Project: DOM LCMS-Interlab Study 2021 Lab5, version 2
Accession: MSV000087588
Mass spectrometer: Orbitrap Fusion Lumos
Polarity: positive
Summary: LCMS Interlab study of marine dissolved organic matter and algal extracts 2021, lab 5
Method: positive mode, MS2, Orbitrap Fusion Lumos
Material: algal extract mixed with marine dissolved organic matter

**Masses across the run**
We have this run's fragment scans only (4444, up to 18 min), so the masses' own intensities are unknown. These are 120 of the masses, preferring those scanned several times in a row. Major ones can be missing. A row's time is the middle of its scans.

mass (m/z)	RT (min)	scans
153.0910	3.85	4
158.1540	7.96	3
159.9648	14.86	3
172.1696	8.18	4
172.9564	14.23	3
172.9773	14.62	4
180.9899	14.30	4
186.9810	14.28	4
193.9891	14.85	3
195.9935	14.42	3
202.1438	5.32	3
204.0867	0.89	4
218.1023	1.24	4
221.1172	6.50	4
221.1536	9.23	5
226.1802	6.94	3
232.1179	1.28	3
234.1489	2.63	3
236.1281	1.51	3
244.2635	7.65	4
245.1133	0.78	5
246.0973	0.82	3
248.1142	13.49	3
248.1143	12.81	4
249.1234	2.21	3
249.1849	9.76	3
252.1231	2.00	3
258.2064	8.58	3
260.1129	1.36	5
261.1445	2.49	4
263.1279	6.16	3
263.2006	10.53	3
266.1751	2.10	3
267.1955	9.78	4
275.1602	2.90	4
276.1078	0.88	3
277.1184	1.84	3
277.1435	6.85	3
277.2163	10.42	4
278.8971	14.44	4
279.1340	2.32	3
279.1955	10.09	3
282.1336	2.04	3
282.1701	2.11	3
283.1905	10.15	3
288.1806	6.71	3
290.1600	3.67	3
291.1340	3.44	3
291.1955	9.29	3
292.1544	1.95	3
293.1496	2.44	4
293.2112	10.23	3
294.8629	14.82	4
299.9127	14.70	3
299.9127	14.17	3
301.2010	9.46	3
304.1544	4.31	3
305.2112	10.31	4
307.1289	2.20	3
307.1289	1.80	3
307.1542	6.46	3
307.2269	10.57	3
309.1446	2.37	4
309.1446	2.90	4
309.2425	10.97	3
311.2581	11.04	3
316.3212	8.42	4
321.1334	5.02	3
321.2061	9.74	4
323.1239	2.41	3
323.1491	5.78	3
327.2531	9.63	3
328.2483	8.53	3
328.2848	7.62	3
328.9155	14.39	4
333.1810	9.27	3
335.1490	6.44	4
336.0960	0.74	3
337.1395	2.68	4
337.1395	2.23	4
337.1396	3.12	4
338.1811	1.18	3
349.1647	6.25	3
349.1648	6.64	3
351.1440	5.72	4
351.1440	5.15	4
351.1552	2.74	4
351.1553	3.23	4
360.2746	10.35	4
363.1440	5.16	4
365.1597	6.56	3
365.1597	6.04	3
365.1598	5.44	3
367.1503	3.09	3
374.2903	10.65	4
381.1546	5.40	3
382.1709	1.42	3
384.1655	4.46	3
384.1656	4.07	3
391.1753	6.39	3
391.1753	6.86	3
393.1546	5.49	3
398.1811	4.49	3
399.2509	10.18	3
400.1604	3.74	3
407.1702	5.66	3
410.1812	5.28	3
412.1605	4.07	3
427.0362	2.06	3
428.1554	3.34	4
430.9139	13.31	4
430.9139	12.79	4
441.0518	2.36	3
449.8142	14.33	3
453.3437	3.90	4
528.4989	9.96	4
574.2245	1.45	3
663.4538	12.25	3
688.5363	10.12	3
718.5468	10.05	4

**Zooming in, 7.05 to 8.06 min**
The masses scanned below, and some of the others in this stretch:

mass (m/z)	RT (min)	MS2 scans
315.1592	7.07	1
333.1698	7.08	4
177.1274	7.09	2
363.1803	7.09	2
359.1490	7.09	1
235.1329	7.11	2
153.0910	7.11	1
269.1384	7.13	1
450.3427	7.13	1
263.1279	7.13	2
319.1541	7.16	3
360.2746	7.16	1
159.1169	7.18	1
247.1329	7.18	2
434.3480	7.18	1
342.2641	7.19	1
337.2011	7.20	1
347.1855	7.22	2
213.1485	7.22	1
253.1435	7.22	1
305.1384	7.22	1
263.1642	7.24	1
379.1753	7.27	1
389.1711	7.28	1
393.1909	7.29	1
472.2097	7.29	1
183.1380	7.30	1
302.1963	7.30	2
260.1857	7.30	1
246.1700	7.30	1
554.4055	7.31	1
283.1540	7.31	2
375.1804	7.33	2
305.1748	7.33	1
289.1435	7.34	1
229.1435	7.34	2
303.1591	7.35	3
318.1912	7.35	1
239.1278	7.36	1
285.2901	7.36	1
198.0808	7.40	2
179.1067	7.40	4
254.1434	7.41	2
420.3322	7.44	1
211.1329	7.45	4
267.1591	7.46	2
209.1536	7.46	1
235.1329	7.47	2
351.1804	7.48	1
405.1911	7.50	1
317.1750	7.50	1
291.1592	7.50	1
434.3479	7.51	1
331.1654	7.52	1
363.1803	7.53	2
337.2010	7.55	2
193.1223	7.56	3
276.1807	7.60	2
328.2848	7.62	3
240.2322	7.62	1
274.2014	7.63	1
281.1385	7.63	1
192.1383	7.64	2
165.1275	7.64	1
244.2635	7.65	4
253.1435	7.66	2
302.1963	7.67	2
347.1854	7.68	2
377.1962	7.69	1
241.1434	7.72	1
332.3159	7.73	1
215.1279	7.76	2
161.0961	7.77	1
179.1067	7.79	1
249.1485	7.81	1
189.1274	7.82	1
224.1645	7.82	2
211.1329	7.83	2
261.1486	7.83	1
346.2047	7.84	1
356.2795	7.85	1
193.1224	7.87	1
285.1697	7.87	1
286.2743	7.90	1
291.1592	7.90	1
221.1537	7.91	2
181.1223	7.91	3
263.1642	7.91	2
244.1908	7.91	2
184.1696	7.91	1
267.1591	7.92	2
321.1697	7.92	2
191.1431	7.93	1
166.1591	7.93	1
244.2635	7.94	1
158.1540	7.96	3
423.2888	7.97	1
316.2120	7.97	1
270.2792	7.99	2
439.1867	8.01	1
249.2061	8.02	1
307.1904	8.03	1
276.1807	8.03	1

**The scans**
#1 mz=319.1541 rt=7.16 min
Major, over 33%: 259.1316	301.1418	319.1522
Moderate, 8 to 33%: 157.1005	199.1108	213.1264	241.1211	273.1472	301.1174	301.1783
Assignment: Composition C18H23O5+; not identified further.
Possible structures for C18H22O5 [M+H]+ (probability): Laurycolactone A, CC1=CC(=O)C2(C)C1CC(=O)C1(C)C3C(=O)OC(C3C)C(O)C21, p=16%; other, p=84%
Assigned peaks: 157.1005 = C12H13+ loss of C6H10O5; 199.1108 = C14H15O+ loss of C4H8O4; 213.1264 = C15H17O+ loss of C3H6O4; 241.1211 = C16H17O2+ loss of C2H6O3; 259.1316 = C16H19O3+ loss of C2H4O2; 273.1472 = C17H21O3+ loss of CH2O2; 319.1522 = precursor

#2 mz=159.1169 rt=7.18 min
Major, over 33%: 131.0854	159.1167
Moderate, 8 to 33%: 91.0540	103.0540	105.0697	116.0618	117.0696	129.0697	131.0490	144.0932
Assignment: Composition C12H15+; not identified further.
Assigned peaks: 91.0540 = C7H7+ loss of C5H8; 103.0540 = C8H7+ loss of C4H8; 105.0697 = C8H9+ loss of C4H6; 116.0618 = C9H8+•; 117.0696 = C9H9+ loss of C3H6; 129.0697 = C10H9+ loss of C2H6; 131.0854 = C10H11+ loss of C2H4; 144.0932 = C11H12+•; 159.1167 = precursor

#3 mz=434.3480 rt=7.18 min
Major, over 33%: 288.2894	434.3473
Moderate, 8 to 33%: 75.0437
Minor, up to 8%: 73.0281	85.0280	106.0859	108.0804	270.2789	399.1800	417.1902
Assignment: Composition C23H48NO6+; not identified further.
Assigned peaks: 75.0437 = C3H7O2+; 106.0859 = C4H12NO2+; 108.0804 = C7H10N+; 270.2789 = C17H36NO+ loss of C6H12O5; 288.2894 = C17H38NO2+ loss of C6H10O4; 434.3473 = precursor

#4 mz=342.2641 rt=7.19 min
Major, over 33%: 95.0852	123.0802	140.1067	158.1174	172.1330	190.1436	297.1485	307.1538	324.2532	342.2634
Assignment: Composition C19H36NO4+; not identified further.
Assigned peaks: 95.0852 = C7H11+; 123.0802 = C8H11O+; 140.1067 = C8H14NO+; 158.1174 = C8H16NO2+ loss of C11H20O2; 172.1330 = C9H18NO2+ loss of C10H18O2; 190.1436 = C9H20NO3+ loss of C10H16O; 324.2532 = C19H34NO3+ loss of H2O; 342.2634 = precursor

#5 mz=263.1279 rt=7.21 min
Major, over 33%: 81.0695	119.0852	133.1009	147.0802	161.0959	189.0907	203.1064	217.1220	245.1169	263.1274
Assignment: Composition C15H19O4+; not identified further.
Assigned peaks: 81.0695 = C6H9+ loss of C9H10O4; 119.0852 = C9H11+ loss of C6H8O4; 133.1009 = C10H13+ loss of C5H6O4; 147.0802 = C10H11O+ loss of C5H8O3; 161.0959 = C11H13O+ loss of C4H6O3; 189.0907 = C12H13O2+ loss of C3H6O2; 203.1064 = C13H15O2+ loss of C2H4O2; 217.1220 = C14H17O2+ loss of CH2O2; 245.1169 = C15H17O3+ loss of H2O; 263.1274 = precursor

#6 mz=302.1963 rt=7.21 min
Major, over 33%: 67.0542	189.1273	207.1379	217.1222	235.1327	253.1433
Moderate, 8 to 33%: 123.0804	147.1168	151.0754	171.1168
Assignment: Composition C15H28NO5+; not identified further.
Assigned peaks: 67.0542 = C5H7+; 123.0804 = C8H11O+ loss of C7H17NO4; 147.1168 = C11H15+; 151.0754 = C9H11O2+; 171.1168 = C13H15+; 189.1273 = C13H17O+; 207.1379 = C13H19O2+; 217.1222 = C14H17O2+; 235.1327 = C14H19O3+; 253.1433 = C14H21O4+

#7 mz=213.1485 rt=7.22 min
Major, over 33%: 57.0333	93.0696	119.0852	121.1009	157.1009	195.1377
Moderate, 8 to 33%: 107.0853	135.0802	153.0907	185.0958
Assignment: Composition C12H21O3+; not identified further.
Assigned peaks: 57.0333 = C3H5O+ loss of C9H16O2; 93.0696 = C7H9+ loss of C5H12O3; 107.0853 = C8H11+ loss of C4H10O3; 119.0852 = C9H11+; 121.1009 = C9H13+ loss of C3H8O3; 135.0802 = C9H11O+; 153.0907 = C9H13O2+ loss of C3H8O; 195.1377 = C12H19O2+ loss of H2O

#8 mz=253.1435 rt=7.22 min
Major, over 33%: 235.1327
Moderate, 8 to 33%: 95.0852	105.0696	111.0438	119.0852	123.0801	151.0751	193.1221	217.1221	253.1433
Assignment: Composition C14H21O4+; not identified further.
Assigned peaks: 95.0852 = C7H11+ loss of C7H10O4; 105.0696 = C8H9+ loss of C6H12O4; 111.0438 = C6H7O2+ loss of C8H14O2; 119.0852 = C9H11+ loss of C5H10O4; 123.0801 = C8H11O+ loss of C6H10O3; 151.0751 = C9H11O2+ loss of C5H10O2; 193.1221 = C12H17O2+ loss of C2H4O2; 217.1221 = C14H17O2+ loss of 2 H2O; 235.1327 = C14H19O3+ loss of H2O; 253.1433 = precursor

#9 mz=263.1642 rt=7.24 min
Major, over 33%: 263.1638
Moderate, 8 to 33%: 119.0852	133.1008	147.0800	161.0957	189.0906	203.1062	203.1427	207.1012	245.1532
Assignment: Composition C16H23O3+; not identified further.
Assigned peaks: 119.0852 = C9H11+ loss of C7H12O3; 133.1008 = C10H13+ loss of C6H10O3; 147.0800 = C10H11O+ loss of C6H12O2; 161.0957 = C11H13O+ loss of C5H10O2; 189.0906 = C12H13O2+ loss of C4H10O; 203.1062 = C13H15O2+ loss of C3H8O; 203.1427 = C14H19O+ loss of C2H4O2; 207.1012 = C12H15O3+ loss of C4H8; 245.1532 = C16H21O2+ loss of H2O; 263.1638 = precursor

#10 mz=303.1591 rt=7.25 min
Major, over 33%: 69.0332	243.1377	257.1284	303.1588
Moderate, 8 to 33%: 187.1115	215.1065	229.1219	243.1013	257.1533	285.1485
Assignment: Composition C18H23O4+; not identified further.
Assigned peaks: 69.0332 = C4H5O+; 187.1115 = C13H15O+ loss of C5H8O3; 215.1065 = C14H15O2+ loss of C4H8O2; 229.1219 = C15H17O2+ loss of C3H6O2; 243.1013 = C15H15O3+ loss of C3H8O; 243.1377 = C16H19O2+ loss of C2H4O2; 257.1533 = C17H21O2+ loss of CH2O2; 285.1485 = C18H21O3+ loss of H2O; 303.1588 = precursor

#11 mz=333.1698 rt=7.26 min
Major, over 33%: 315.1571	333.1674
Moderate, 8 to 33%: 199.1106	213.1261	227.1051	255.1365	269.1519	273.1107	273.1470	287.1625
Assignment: Composition C19H25O5+; not identified further.
Assigned peaks: 199.1106 = C14H15O+ loss of C5H10O4; 213.1261 = C15H17O+ loss of C4H8O4; 255.1365 = C17H19O2+ loss of C2H6O3; 273.1107 = C16H17O4+ loss of C3H8O; 273.1470 = C17H21O3+ loss of C2H4O2; 333.1674 = precursor

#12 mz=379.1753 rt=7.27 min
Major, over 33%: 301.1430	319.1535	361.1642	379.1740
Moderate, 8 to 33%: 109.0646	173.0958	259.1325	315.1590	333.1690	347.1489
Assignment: Ion C20H27O7+, likely [M+H]+ of C20H26O7; structure open.
Assigned peaks: 109.0646 = C7H9O+; 173.0958 = C12H13O+; 259.1325 = C16H19O3+ loss of C4H8O4; 301.1430 = C18H21O4+ loss of C2H6O3; 315.1590 = C19H23O4+ loss of CH2O2 + H2O; 319.1535 = C18H23O5+ loss of C2H4O2; 333.1690 = C19H25O5+ loss of CH2O2; 347.1489 = C19H23O6+ loss of CH4O; 361.1642 = C20H25O6+ loss of H2O; 379.1740 = precursor

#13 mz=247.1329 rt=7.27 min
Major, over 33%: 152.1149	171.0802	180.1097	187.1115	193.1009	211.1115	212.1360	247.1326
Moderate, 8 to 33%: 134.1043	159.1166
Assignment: Ion C15H19O3+, likely [M+H]+ of C15H18O3; structure open.
Assigned peaks: 159.1166 = C12H15+ loss of C3H4O3; 171.0802 = C12H11O+ loss of C3H8O2; 187.1115 = C13H15O+ loss of C2H4O2; 193.1009 = C15H13+ loss of 3 H2O; 211.1115 = C15H15O+ loss of 2 H2O; 247.1326 = precursor

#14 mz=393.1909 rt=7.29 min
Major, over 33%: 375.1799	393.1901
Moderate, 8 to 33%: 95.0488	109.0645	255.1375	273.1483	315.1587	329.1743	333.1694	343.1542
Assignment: Ion C21H29O7+, likely [M+H]+ of C21H28O7; structure open.
Assigned peaks: 95.0488 = C6H7O+; 109.0645 = C7H9O+; 255.1375 = C17H19O2+ loss of C4H10O5; 273.1483 = C17H21O3+ loss of C4H8O4; 315.1587 = C19H23O4+ loss of C2H6O3; 329.1743 = C20H25O4+ loss of CH2O2 + H2O; 333.1694 = C19H25O5+ loss of C2H4O2; 343.1542 = C20H23O5+; 375.1799 = C21H27O6+ loss of H2O; 393.1901 = precursor

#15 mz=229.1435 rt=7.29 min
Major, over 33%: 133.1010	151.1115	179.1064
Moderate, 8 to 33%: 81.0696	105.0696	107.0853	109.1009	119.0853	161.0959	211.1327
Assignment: Ion C12H21O4+, likely [M+H]+ of C12H20O4; structure open.
Assigned peaks: 81.0696 = C6H9+ loss of C6H12O4; 105.0696 = C8H9+; 107.0853 = C8H11+ loss of C4H10O4; 109.1009 = C8H13+ loss of C4H8O4; 119.0853 = C9H11+; 133.1010 = C10H13+; 151.1115 = C10H15O+ loss of C2H6O3; 161.0959 = C11H13O+; 179.1064 = C11H15O2+; 211.1327 = C12H19O3+ loss of H2O

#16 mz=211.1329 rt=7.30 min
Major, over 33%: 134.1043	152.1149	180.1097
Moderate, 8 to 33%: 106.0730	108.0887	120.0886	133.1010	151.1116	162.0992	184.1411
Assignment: Ion C12H19O3+, likely [M+H]+ of C12H18O3; structure open. Much of the strong signal is not assigned to this ion.

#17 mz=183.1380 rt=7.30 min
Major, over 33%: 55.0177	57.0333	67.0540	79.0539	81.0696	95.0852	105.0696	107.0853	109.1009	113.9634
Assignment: Composition C11H19O2+; not identified further.
Assigned peaks: 55.0177 = C3H3O+ loss of C8H16O; 57.0333 = C3H5O+ loss of C8H14O; 67.0540 = C5H7+ loss of C6H12O2; 79.0539 = C6H7+ loss of C5H12O2; 81.0696 = C6H9+ loss of C5H10O2; 95.0852 = C7H11+ loss of C4H8O2; 105.0696 = C8H9+; 107.0853 = C8H11+ loss of C3H8O2; 109.1009 = C8H13+ loss of C3H6O2

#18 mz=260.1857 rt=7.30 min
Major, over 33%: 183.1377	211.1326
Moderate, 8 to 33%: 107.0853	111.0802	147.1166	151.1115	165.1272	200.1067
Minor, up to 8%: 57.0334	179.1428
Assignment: Composition C13H26NO4+; not identified further.
Assigned peaks: 57.0334 = C3H5O+; 107.0853 = C8H11+; 111.0802 = C7H11O+ loss of C6H15NO3; 147.1166 = C11H15+; 151.1115 = C10H15O+; 165.1272 = C11H17O+; 179.1428 = C12H19O+; 183.1377 = C11H19O2+ loss of C2H7NO2; 211.1326 = C12H19O3+

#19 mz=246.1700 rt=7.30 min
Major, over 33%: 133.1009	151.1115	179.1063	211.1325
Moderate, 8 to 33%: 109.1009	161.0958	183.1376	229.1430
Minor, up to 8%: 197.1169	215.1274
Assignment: Composition C12H24NO4+; not identified further.
Assigned peaks: 109.1009 = C8H13+ loss of C4H11NO4; 133.1009 = C10H13+; 151.1115 = C10H15O+; 161.0958 = C11H13O+; 179.1063 = C11H15O2+; 183.1376 = C11H19O2+ loss of CH5NO2; 197.1169 = C11H17O3+; 211.1325 = C12H19O3+ loss of H2O + NH3; 215.1274 = C11H19O4+ loss of CH5N; 229.1430 = C12H21O4+ loss of NH3

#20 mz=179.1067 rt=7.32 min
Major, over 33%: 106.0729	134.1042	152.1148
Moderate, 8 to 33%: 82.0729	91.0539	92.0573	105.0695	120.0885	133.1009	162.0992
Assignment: Ion formula probably C11H15O2+. Much of the strong signal is not assigned to this ion.

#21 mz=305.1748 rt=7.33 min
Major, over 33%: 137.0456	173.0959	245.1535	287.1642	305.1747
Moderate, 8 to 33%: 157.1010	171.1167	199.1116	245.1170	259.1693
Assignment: Composition C18H25O4+; not identified further.
Assigned peaks: 157.1010 = C12H13+ loss of C6H12O4; 171.1167 = C13H15+ loss of C5H10O4; 173.0959 = C12H13O+ loss of C6H12O3; 199.1116 = C14H15O+ loss of C4H10O3; 245.1170 = C15H17O3+ loss of C3H8O; 245.1535 = C16H21O2+ loss of C2H4O2; 259.1693 = C17H23O2+ loss of CH2O2; 287.1642 = C18H23O3+ loss of H2O; 305.1747 = precursor

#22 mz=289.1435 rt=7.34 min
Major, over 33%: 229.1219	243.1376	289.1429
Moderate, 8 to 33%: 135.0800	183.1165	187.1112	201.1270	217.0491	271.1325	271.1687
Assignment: Composition C17H21O4+; not identified further.
Assigned peaks: 135.0800 = C9H11O+ loss of C8H10O3; 183.1165 = C14H15+ loss of C3H6O4; 187.1112 = C13H15O+ loss of C4H6O3; 201.1270 = C14H17O+ loss of C3H4O3; 217.0491 = C12H9O4+ loss of C5H12; 229.1219 = C15H17O2+ loss of C2H4O2; 243.1376 = C16H19O2+ loss of CH2O2; 271.1325 = C17H19O3+ loss of H2O; 289.1429 = precursor

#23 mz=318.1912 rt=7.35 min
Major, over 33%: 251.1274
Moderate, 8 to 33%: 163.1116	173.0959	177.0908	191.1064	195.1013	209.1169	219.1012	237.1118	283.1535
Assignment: Ion C15H28NO6+, likely [M+NH4]+ of C15H24O6; structure open.
Assigned peaks: 163.1116 = C11H15O+; 173.0959 = C12H13O+; 191.1064 = C12H15O2+; 209.1169 = C12H17O3+; 219.1012 = C13H15O3+; 237.1118 = C13H17O4+; 251.1274 = C14H19O4+; 283.1535 = C15H23O5+ loss of H2O + NH3

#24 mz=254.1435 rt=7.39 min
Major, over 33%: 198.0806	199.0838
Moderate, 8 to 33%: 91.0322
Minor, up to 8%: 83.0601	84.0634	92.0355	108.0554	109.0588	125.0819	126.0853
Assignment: [M+H]+ of C11H19N5S; best candidate, uncertain: Irgarol, CSc1nc(NC2CC2)nc(NC(C)(C)C)n1. Much of the strong signal is not assigned to this ion.

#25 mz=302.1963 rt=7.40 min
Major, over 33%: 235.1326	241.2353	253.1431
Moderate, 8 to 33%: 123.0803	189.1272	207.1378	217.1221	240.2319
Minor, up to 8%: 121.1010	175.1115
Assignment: Ion C15H28NO5+, likely [M+NH4]+ of C15H24O5; structure open.
Assigned peaks: 121.1010 = C9H13+ loss of C6H15NO5; 123.0803 = C8H11O+ loss of C7H17NO4; 175.1115 = C12H15O+; 189.1272 = C13H17O+; 207.1378 = C13H19O2+; 217.1221 = C14H17O2+; 235.1326 = C14H19O3+; 253.1431 = C14H21O4+

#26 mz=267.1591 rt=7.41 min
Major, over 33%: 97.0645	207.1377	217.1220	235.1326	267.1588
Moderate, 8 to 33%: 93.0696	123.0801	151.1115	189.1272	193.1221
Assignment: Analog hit: Methyl jasmonate | CCC=CCC1C(=O)CCC1CC(=O)OC | [M+H]+ | delta +42.0106 | +C2H2O. (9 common, 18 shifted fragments) That gives C15H22O4 ([M+H]+). Treat the relationship as a lead only.
Assigned peaks: 93.0696 = C7H9+ loss of C8H14O4; 97.0645 = C6H9O+ loss of C9H14O3; 123.0801 = C8H11O+ loss of C7H12O3; 151.1115 = C10H15O+ loss of C5H8O3; 189.1272 = C13H17O+ loss of C2H6O3; 193.1221 = C12H17O2+ loss of C3H6O2; 207.1377 = C13H19O2+ loss of C2H4O2; 217.1220 = C14H17O2+; 235.1326 = C14H19O3+ loss of CH4O; 267.1588 = precursor

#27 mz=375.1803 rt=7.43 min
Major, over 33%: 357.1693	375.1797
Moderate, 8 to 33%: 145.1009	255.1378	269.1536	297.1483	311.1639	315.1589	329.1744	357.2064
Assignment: Comes out with scan 14, and the two masses fit one molecule, C21H28O7, as [M+H]+ there and [M+H-H2O]+ here. The ion is then C21H27O6+.
Assigned peaks: 145.1009 = C11H13+; 255.1378 = C17H19O2+ loss of C4H8O4; 269.1536 = C18H21O2+ loss of C3H6O4; 297.1483 = C19H21O3+ loss of C2H6O3; 311.1639 = C20H23O3+ loss of CH2O2 + H2O; 315.1589 = C19H23O4+ loss of C2H4O2; 329.1744 = C20H25O4+ loss of CH2O2; 357.1693 = C21H25O5+ loss of H2O; 375.1797 = precursor

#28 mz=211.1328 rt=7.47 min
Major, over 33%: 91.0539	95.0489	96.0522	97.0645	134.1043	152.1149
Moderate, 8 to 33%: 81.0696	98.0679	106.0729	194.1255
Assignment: Ion C12H19O3+, likely [M+H]+ of C12H18O3; structure open. Much of the strong signal is not assigned to this ion.

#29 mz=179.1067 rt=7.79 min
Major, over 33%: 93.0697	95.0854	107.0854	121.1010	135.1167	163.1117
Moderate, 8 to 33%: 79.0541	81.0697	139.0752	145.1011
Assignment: Composition C11H15O2+; not identified further.
Assigned peaks: 79.0541 = C6H7+ loss of C5H8O2; 81.0697 = C6H9+ loss of C5H6O2; 93.0697 = C7H9+ loss of C4H6O2; 95.0854 = C7H11+ loss of C4H4O2; 107.0854 = C8H11+ loss of C3H4O2; 121.1010 = C9H13+ loss of C2H2O2; 135.1167 = C10H15+ loss of CO2; 139.0752 = C8H11O2+ loss of C3H4

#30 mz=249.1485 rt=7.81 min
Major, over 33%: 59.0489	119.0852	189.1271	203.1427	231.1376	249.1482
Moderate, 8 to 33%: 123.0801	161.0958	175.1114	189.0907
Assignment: Composition C15H21O3+; not identified further.
Assigned peaks: 59.0489 = C3H7O+ loss of C12H14O2; 119.0852 = C9H11+ loss of C6H10O3; 123.0801 = C8H11O+ loss of C7H10O2; 161.0958 = C11H13O+ loss of C4H8O2; 175.1114 = C12H15O+ loss of C3H6O2; 189.0907 = C12H13O2+ loss of C3H8O; 189.1271 = C13H17O+ loss of C2H4O2; 203.1427 = C14H19O+ loss of CH2O2; 231.1376 = C15H19O2+ loss of H2O; 249.1482 = precursor

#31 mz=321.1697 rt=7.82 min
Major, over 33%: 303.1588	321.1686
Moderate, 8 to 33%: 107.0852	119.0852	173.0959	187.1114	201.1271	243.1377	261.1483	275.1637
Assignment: Composition C18H25O5+; not identified further.
Assigned peaks: 107.0852 = C8H11+; 119.0852 = C9H11+; 173.0959 = C12H13O+ loss of C6H12O4; 187.1114 = C13H15O+ loss of C5H10O4; 201.1271 = C14H17O+ loss of C4H8O4; 243.1377 = C16H19O2+ loss of C2H6O3; 261.1483 = C16H21O3+ loss of C2H4O2; 275.1637 = C17H23O3+ loss of CH2O2; 303.1588 = C18H23O4+ loss of H2O; 321.1686 = precursor

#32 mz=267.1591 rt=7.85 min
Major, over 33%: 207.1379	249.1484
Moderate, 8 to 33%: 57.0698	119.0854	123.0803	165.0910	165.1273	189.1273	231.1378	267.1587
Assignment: Composition C15H23O4+; not identified further.
Assigned peaks: 57.0698 = C4H9+; 119.0854 = C9H11+ loss of C6H12O4; 123.0803 = C8H11O+ loss of C7H12O3; 165.0910 = C10H13O2+ loss of C5H10O2; 165.1273 = C11H17O+ loss of C4H6O3; 189.1273 = C13H17O+ loss of C2H6O3; 207.1379 = C13H19O2+ loss of C2H4O2; 231.1378 = C15H19O2+ loss of 2 H2O; 249.1484 = C15H21O3+ loss of H2O; 267.1587 = precursor

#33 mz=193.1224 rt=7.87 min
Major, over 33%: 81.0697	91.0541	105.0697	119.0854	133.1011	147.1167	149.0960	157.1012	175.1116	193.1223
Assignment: Composition C12H17O2+; not identified further.
Assigned peaks: 81.0697 = C6H9+ loss of C6H8O2; 91.0541 = C7H7+ loss of C5H10O2; 105.0697 = C8H9+ loss of C4H8O2; 119.0854 = C9H11+ loss of C3H6O2; 133.1011 = C10H13+ loss of C2H4O2; 147.1167 = C11H15+ loss of CH2O2; 149.0960 = C10H13O+ loss of C2H4O; 157.1012 = C12H13+ loss of 2 H2O; 175.1116 = C12H15O+ loss of H2O; 193.1223 = precursor

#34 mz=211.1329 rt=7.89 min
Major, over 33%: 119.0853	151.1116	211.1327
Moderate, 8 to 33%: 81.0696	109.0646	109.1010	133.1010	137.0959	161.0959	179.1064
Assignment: Composition C12H19O3+; not identified further.
Assigned peaks: 81.0696 = C6H9+ loss of C6H10O3; 109.0646 = C7H9O+ loss of C5H10O2; 109.1010 = C8H13+ loss of C4H6O3; 119.0853 = C9H11+ loss of C3H8O3; 133.1010 = C10H13+ loss of C2H6O3; 137.0959 = C9H13O+ loss of C3H6O2; 151.1116 = C10H15O+ loss of C2H4O2; 161.0959 = C11H13O+; 179.1064 = C11H15O2+ loss of CH4O; 211.1327 = precursor

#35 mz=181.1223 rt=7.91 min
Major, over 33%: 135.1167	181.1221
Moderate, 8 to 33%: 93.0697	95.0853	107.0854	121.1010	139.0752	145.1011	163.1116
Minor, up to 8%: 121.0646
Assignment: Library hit: Dihydroactinidiolide; C11H16O2; [M+H]+; CC1(C)CCCC2(C)OC(=O)C=C12. No standard was run, so an isomer is possible. Class: Organoheterocyclic compounds > Benzofurans.
Assigned peaks: 93.0697 = C7H9+ loss of C4H8O2; 95.0853 = C7H11+ loss of C4H6O2; 107.0854 = C8H11+ loss of C3H6O2; 121.0646 = C8H9O+ loss of C3H8O; 121.1010 = C9H13+ loss of C2H4O2; 135.1167 = C10H15+ loss of CH2O2; 139.0752 = C8H11O2+ loss of C3H6; 145.1011 = C11H13+ loss of 2 H2O; 163.1116 = C11H15O+ loss of H2O; 181.1221 = precursor

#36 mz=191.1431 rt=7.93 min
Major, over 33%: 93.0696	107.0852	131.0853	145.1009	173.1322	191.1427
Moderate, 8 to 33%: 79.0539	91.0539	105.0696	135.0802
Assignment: Composition C13H19O+; not identified further.
Assigned peaks: 79.0539 = C6H7+ loss of C7H12O; 91.0539 = C7H7+ loss of C6H12O; 93.0696 = C7H9+ loss of C6H10O; 105.0696 = C8H9+ loss of C5H10O; 107.0852 = C8H11+ loss of C5H8O; 131.0853 = C10H11+ loss of C3H8O; 135.0802 = C9H11O+ loss of C4H8; 145.1009 = C11H13+ loss of C2H6O; 173.1322 = C13H17+ loss of H2O; 191.1427 = precursor

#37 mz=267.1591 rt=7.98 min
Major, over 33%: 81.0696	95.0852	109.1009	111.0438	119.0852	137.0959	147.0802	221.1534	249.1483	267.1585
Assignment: Composition C15H23O4+; not identified further.
Assigned peaks: 81.0696 = C6H9+ loss of C9H14O4; 95.0852 = C7H11+ loss of C8H12O4; 109.1009 = C8H13+ loss of C7H10O4; 111.0438 = C6H7O2+ loss of C9H16O2; 119.0852 = C9H11+ loss of C6H12O4; 137.0959 = C9H13O+ loss of C6H10O3; 147.0802 = C10H11O+ loss of C5H12O3; 221.1534 = C14H21O2+ loss of CH2O2; 249.1483 = C15H21O3+ loss of H2O; 267.1585 = precursor

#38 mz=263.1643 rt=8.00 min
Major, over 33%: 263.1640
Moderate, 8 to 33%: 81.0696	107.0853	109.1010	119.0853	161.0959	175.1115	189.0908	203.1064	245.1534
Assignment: Composition C16H23O3+; not identified further.
Assigned peaks: 81.0696 = C6H9+ loss of C10H14O3; 107.0853 = C8H11+ loss of C8H12O3; 109.1010 = C8H13+ loss of C8H10O3; 119.0853 = C9H11+ loss of C7H12O3; 161.0959 = C11H13O+ loss of C5H10O2; 175.1115 = C12H15O+ loss of C4H8O2; 189.0908 = C12H13O2+ loss of C4H10O; 203.1064 = C13H15O2+ loss of C3H8O; 245.1534 = C16H21O2+ loss of H2O; 263.1640 = precursor

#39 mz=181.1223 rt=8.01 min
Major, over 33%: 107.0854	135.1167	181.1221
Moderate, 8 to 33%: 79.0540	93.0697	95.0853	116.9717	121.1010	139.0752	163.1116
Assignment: [M+H]+, C11H16O2, CC1(C)CCCC2(C)OC(=O)C=C12, Dihydroactinidiolide [level 2]. Class: Organoheterocyclic compounds > Benzofurans.
Assigned peaks: 79.0540 = C6H7+ loss of C5H10O2; 93.0697 = C7H9+ loss of C4H8O2; 95.0853 = C7H11+ loss of C4H6O2; 107.0854 = C8H11+ loss of C3H6O2; 121.1010 = C9H13+ loss of C2H4O2; 135.1167 = C10H15+ loss of CH2O2; 139.0752 = C8H11O2+ loss of C3H6; 163.1116 = C11H15O+ loss of H2O; 181.1221 = precursor

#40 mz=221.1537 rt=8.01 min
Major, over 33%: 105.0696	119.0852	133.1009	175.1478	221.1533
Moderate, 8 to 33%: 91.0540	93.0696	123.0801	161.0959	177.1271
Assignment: Composition C14H21O2+; not identified further.
Assigned peaks: 91.0540 = C7H7+ loss of C7H14O2; 93.0696 = C7H9+ loss of C7H12O2; 105.0696 = C8H9+ loss of C6H12O2; 119.0852 = C9H11+ loss of C5H10O2; 123.0801 = C8H11O+ loss of C6H10O; 133.1009 = C10H13+ loss of C4H8O2; 161.0959 = C11H13O+ loss of C3H8O; 175.1478 = C13H19+ loss of CH2O2; 177.1271 = C12H17O+ loss of C2H4O; 221.1533 = precursor

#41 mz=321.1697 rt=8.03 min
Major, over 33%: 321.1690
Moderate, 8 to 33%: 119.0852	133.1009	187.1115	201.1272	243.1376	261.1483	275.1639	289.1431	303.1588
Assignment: Ion C18H25O5+, likely [M+H]+ of C18H24O5; structure open.
Assigned peaks: 119.0852 = C9H11+; 133.1009 = C10H13+ loss of C8H12O5; 187.1115 = C13H15O+ loss of C5H10O4; 201.1272 = C14H17O+ loss of C4H8O4; 243.1376 = C16H19O2+ loss of C2H6O3; 261.1483 = C16H21O3+ loss of C2H4O2; 275.1639 = C17H23O3+ loss of CH2O2; 289.1431 = C17H21O4+ loss of CH4O; 303.1588 = C18H23O4+ loss of H2O; 321.1690 = precursor

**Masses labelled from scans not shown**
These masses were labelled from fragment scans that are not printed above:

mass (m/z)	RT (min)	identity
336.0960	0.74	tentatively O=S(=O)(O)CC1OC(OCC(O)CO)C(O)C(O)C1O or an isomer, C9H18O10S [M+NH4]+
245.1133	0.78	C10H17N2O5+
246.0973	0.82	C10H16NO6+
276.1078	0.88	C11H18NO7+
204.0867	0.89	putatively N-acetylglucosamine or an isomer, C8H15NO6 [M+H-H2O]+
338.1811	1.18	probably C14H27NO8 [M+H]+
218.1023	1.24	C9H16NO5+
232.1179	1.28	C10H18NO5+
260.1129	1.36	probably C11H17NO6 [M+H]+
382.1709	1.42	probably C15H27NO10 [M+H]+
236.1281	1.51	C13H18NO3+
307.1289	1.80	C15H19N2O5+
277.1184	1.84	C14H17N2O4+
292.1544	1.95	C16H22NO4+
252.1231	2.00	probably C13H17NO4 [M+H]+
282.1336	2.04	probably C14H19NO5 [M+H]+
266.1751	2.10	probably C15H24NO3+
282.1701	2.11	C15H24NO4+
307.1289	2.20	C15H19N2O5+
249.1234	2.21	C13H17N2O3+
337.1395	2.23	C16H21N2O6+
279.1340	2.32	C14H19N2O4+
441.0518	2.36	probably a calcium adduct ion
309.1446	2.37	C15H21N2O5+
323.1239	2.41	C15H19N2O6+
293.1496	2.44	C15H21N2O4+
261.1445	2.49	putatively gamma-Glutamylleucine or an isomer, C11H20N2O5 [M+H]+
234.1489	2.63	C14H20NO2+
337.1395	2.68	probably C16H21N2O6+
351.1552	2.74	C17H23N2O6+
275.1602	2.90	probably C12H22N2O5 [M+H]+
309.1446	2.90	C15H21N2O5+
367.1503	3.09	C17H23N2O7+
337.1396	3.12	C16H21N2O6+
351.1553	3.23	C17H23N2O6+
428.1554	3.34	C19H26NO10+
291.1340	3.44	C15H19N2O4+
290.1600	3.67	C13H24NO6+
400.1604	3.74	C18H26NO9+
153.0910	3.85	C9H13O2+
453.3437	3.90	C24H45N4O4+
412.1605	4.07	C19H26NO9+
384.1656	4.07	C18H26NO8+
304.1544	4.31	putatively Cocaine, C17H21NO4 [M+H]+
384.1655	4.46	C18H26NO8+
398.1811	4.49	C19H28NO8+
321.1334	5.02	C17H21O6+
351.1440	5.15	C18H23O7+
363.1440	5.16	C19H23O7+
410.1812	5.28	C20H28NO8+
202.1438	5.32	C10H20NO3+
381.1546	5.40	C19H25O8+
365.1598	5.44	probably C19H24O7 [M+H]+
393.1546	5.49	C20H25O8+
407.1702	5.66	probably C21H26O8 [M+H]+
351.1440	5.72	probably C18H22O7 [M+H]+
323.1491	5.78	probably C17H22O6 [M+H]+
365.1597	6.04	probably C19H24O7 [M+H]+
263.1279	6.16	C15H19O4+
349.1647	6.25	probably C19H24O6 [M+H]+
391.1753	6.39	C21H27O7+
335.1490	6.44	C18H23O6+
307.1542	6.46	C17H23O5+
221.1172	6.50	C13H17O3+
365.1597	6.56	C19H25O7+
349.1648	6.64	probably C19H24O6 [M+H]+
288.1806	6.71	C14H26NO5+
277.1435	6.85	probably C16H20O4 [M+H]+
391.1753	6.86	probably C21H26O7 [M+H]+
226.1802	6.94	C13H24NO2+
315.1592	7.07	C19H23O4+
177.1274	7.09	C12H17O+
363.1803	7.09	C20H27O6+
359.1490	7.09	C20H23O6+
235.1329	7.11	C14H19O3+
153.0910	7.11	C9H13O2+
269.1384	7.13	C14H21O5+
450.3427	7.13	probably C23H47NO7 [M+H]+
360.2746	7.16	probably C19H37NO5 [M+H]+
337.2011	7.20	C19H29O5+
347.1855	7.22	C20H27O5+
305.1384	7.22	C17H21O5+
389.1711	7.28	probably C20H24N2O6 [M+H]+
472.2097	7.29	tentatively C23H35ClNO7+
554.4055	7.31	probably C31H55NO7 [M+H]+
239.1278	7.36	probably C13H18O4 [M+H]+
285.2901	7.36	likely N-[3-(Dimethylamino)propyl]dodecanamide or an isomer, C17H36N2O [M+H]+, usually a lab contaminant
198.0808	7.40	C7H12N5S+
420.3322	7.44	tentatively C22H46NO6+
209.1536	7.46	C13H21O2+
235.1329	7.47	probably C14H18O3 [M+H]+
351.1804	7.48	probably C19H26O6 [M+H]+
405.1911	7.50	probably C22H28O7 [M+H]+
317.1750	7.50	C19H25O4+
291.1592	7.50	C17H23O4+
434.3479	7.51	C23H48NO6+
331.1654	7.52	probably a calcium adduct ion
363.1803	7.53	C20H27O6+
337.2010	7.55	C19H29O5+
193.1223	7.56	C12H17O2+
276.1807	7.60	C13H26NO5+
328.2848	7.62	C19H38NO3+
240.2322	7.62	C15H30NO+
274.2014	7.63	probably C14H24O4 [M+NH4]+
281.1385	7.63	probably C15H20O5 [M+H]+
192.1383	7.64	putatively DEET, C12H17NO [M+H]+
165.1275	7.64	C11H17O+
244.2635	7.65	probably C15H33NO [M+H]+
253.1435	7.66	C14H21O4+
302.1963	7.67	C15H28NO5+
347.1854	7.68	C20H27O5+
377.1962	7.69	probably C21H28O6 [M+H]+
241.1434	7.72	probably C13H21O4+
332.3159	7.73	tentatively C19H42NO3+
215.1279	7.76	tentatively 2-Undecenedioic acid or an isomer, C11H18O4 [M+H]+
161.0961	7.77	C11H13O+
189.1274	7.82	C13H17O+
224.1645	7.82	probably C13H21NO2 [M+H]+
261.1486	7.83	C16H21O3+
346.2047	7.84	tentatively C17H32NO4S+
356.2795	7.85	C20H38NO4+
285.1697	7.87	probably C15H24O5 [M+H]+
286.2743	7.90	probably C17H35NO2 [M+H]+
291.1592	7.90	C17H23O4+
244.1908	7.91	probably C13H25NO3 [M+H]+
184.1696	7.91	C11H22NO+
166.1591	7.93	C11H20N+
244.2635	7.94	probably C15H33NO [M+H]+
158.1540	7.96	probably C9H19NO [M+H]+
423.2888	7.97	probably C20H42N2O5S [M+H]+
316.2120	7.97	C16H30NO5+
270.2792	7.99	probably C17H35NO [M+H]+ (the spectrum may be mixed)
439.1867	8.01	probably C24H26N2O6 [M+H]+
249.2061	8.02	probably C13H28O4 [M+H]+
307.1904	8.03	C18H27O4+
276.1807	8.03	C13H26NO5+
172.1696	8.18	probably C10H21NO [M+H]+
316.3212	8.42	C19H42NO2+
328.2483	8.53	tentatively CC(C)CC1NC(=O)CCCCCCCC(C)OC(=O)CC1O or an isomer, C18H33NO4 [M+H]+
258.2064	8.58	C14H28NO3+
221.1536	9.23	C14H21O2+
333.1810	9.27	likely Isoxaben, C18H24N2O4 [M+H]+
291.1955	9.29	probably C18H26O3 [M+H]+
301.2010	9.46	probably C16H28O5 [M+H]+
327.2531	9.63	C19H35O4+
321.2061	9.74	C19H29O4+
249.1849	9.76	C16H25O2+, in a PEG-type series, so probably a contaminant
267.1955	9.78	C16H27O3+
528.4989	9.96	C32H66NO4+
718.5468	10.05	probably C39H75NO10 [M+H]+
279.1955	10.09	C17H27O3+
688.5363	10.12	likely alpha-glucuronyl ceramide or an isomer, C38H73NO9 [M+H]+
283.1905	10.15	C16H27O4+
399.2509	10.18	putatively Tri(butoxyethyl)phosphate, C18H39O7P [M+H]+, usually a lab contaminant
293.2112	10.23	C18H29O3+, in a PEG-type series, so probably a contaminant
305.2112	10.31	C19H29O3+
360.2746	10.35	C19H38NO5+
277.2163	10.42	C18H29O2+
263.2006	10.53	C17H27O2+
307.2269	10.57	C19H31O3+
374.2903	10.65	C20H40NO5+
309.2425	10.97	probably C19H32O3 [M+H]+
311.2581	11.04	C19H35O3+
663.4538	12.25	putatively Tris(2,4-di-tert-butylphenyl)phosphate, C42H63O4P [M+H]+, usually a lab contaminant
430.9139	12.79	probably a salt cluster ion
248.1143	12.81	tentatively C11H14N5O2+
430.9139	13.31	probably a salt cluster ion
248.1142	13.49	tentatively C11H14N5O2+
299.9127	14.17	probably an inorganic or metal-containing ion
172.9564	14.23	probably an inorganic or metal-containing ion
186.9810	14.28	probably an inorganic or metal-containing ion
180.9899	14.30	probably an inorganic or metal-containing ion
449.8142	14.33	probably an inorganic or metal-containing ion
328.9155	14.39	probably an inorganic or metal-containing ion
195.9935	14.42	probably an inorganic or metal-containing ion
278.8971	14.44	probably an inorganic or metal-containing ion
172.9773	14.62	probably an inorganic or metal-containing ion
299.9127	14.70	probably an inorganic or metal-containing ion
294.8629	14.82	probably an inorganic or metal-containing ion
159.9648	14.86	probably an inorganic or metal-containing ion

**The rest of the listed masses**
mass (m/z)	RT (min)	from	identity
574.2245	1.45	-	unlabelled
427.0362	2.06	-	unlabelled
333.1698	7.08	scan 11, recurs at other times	C19H25O5+ (perhaps background, or a peak's tail)
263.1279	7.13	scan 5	C15H19O4+
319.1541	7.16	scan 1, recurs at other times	C18H23O5+ (perhaps background, or a peak's tail)
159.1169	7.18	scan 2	C12H15+
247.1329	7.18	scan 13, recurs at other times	probably C15H18O3 [M+H]+ (perhaps background, or a peak's tail)
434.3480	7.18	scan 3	C23H48NO6+
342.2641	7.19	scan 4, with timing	probably [M+H-H2O]+ of the molecule that gives 360.2746 (C19H37NO5)
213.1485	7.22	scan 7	C12H21O3+
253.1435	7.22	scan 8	C14H21O4+
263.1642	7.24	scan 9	C16H23O3+
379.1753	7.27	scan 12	probably C20H26O7 [M+H]+
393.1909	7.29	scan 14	probably C21H28O7 [M+H]+
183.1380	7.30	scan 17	C11H19O2+
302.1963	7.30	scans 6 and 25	probably C15H24O5 [M+NH4]+
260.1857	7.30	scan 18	C13H26NO4+
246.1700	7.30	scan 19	C12H24NO4+
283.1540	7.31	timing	probably [M+H-H2O]+ of the molecule that gives 318.1912 (C15H24O6)
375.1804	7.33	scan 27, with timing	probably [M+H-H2O]+ of the molecule that gives 393.1909 (C21H28O7)
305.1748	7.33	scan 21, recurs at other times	C18H25O4+ (perhaps background, or a peak's tail)
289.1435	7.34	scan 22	C17H21O4+
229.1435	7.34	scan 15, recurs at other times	probably C12H20O4 [M+H]+ (perhaps background, or a peak's tail)
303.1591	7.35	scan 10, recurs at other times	C18H23O4+ (perhaps background, or a peak's tail)
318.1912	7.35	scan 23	probably C15H24O6 [M+NH4]+
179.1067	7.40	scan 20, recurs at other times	tentatively C11H15O2+ (the spectrum may be mixed) (perhaps background, or a peak's tail)
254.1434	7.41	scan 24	tentatively Irgarol, C11H19N5S [M+H]+ (the spectrum may be mixed)
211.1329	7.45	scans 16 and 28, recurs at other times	probably C12H18O3 [M+H]+ (the spectrum may be mixed) (perhaps background, or a peak's tail)
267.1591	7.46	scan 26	probably C15H22O4 [M+H]+
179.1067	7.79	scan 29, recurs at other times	C11H15O2+ (perhaps background, or a peak's tail)
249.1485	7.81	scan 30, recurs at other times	C15H21O3+ (perhaps background, or a peak's tail)
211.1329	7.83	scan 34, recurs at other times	C12H19O3+ (perhaps background, or a peak's tail)
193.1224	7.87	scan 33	C12H17O2+
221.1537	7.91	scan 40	C14H21O2+
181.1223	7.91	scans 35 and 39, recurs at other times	putatively Dihydroactinidiolide, C11H16O2 [M+H]+ (perhaps background, or a peak's tail)
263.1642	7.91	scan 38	C16H23O3+
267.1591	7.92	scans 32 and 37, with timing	probably [M+H-H2O]+ of the molecule that gives 285.1697 (C15H24O5)
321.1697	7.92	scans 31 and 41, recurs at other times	probably C18H24O5 [M+H]+ (perhaps background, or a peak's tail)
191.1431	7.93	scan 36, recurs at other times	C13H19O+ (perhaps background, or a peak's tail)
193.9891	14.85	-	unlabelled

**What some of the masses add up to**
- At 7.16 min, 2 masses probably come from one molecule, C19H37NO5: 360.2746 [M+H]+ and 342.2641 [M+H-H2O]+.
- At 7.29 min, 2 masses probably come from one molecule, C21H28O7: 393.1909 [M+H]+ and 375.1804 [M+H-H2O]+.
- At 7.35 min, 2 masses probably come from one molecule, C15H24O6: 318.1912 [M+NH4]+ and 283.1540 [M+H-H2O]+.
- At 7.87 min, 2 masses probably come from one molecule, C15H24O5: 285.1697 [M+H]+ and 267.1591 [M+H-H2O]+.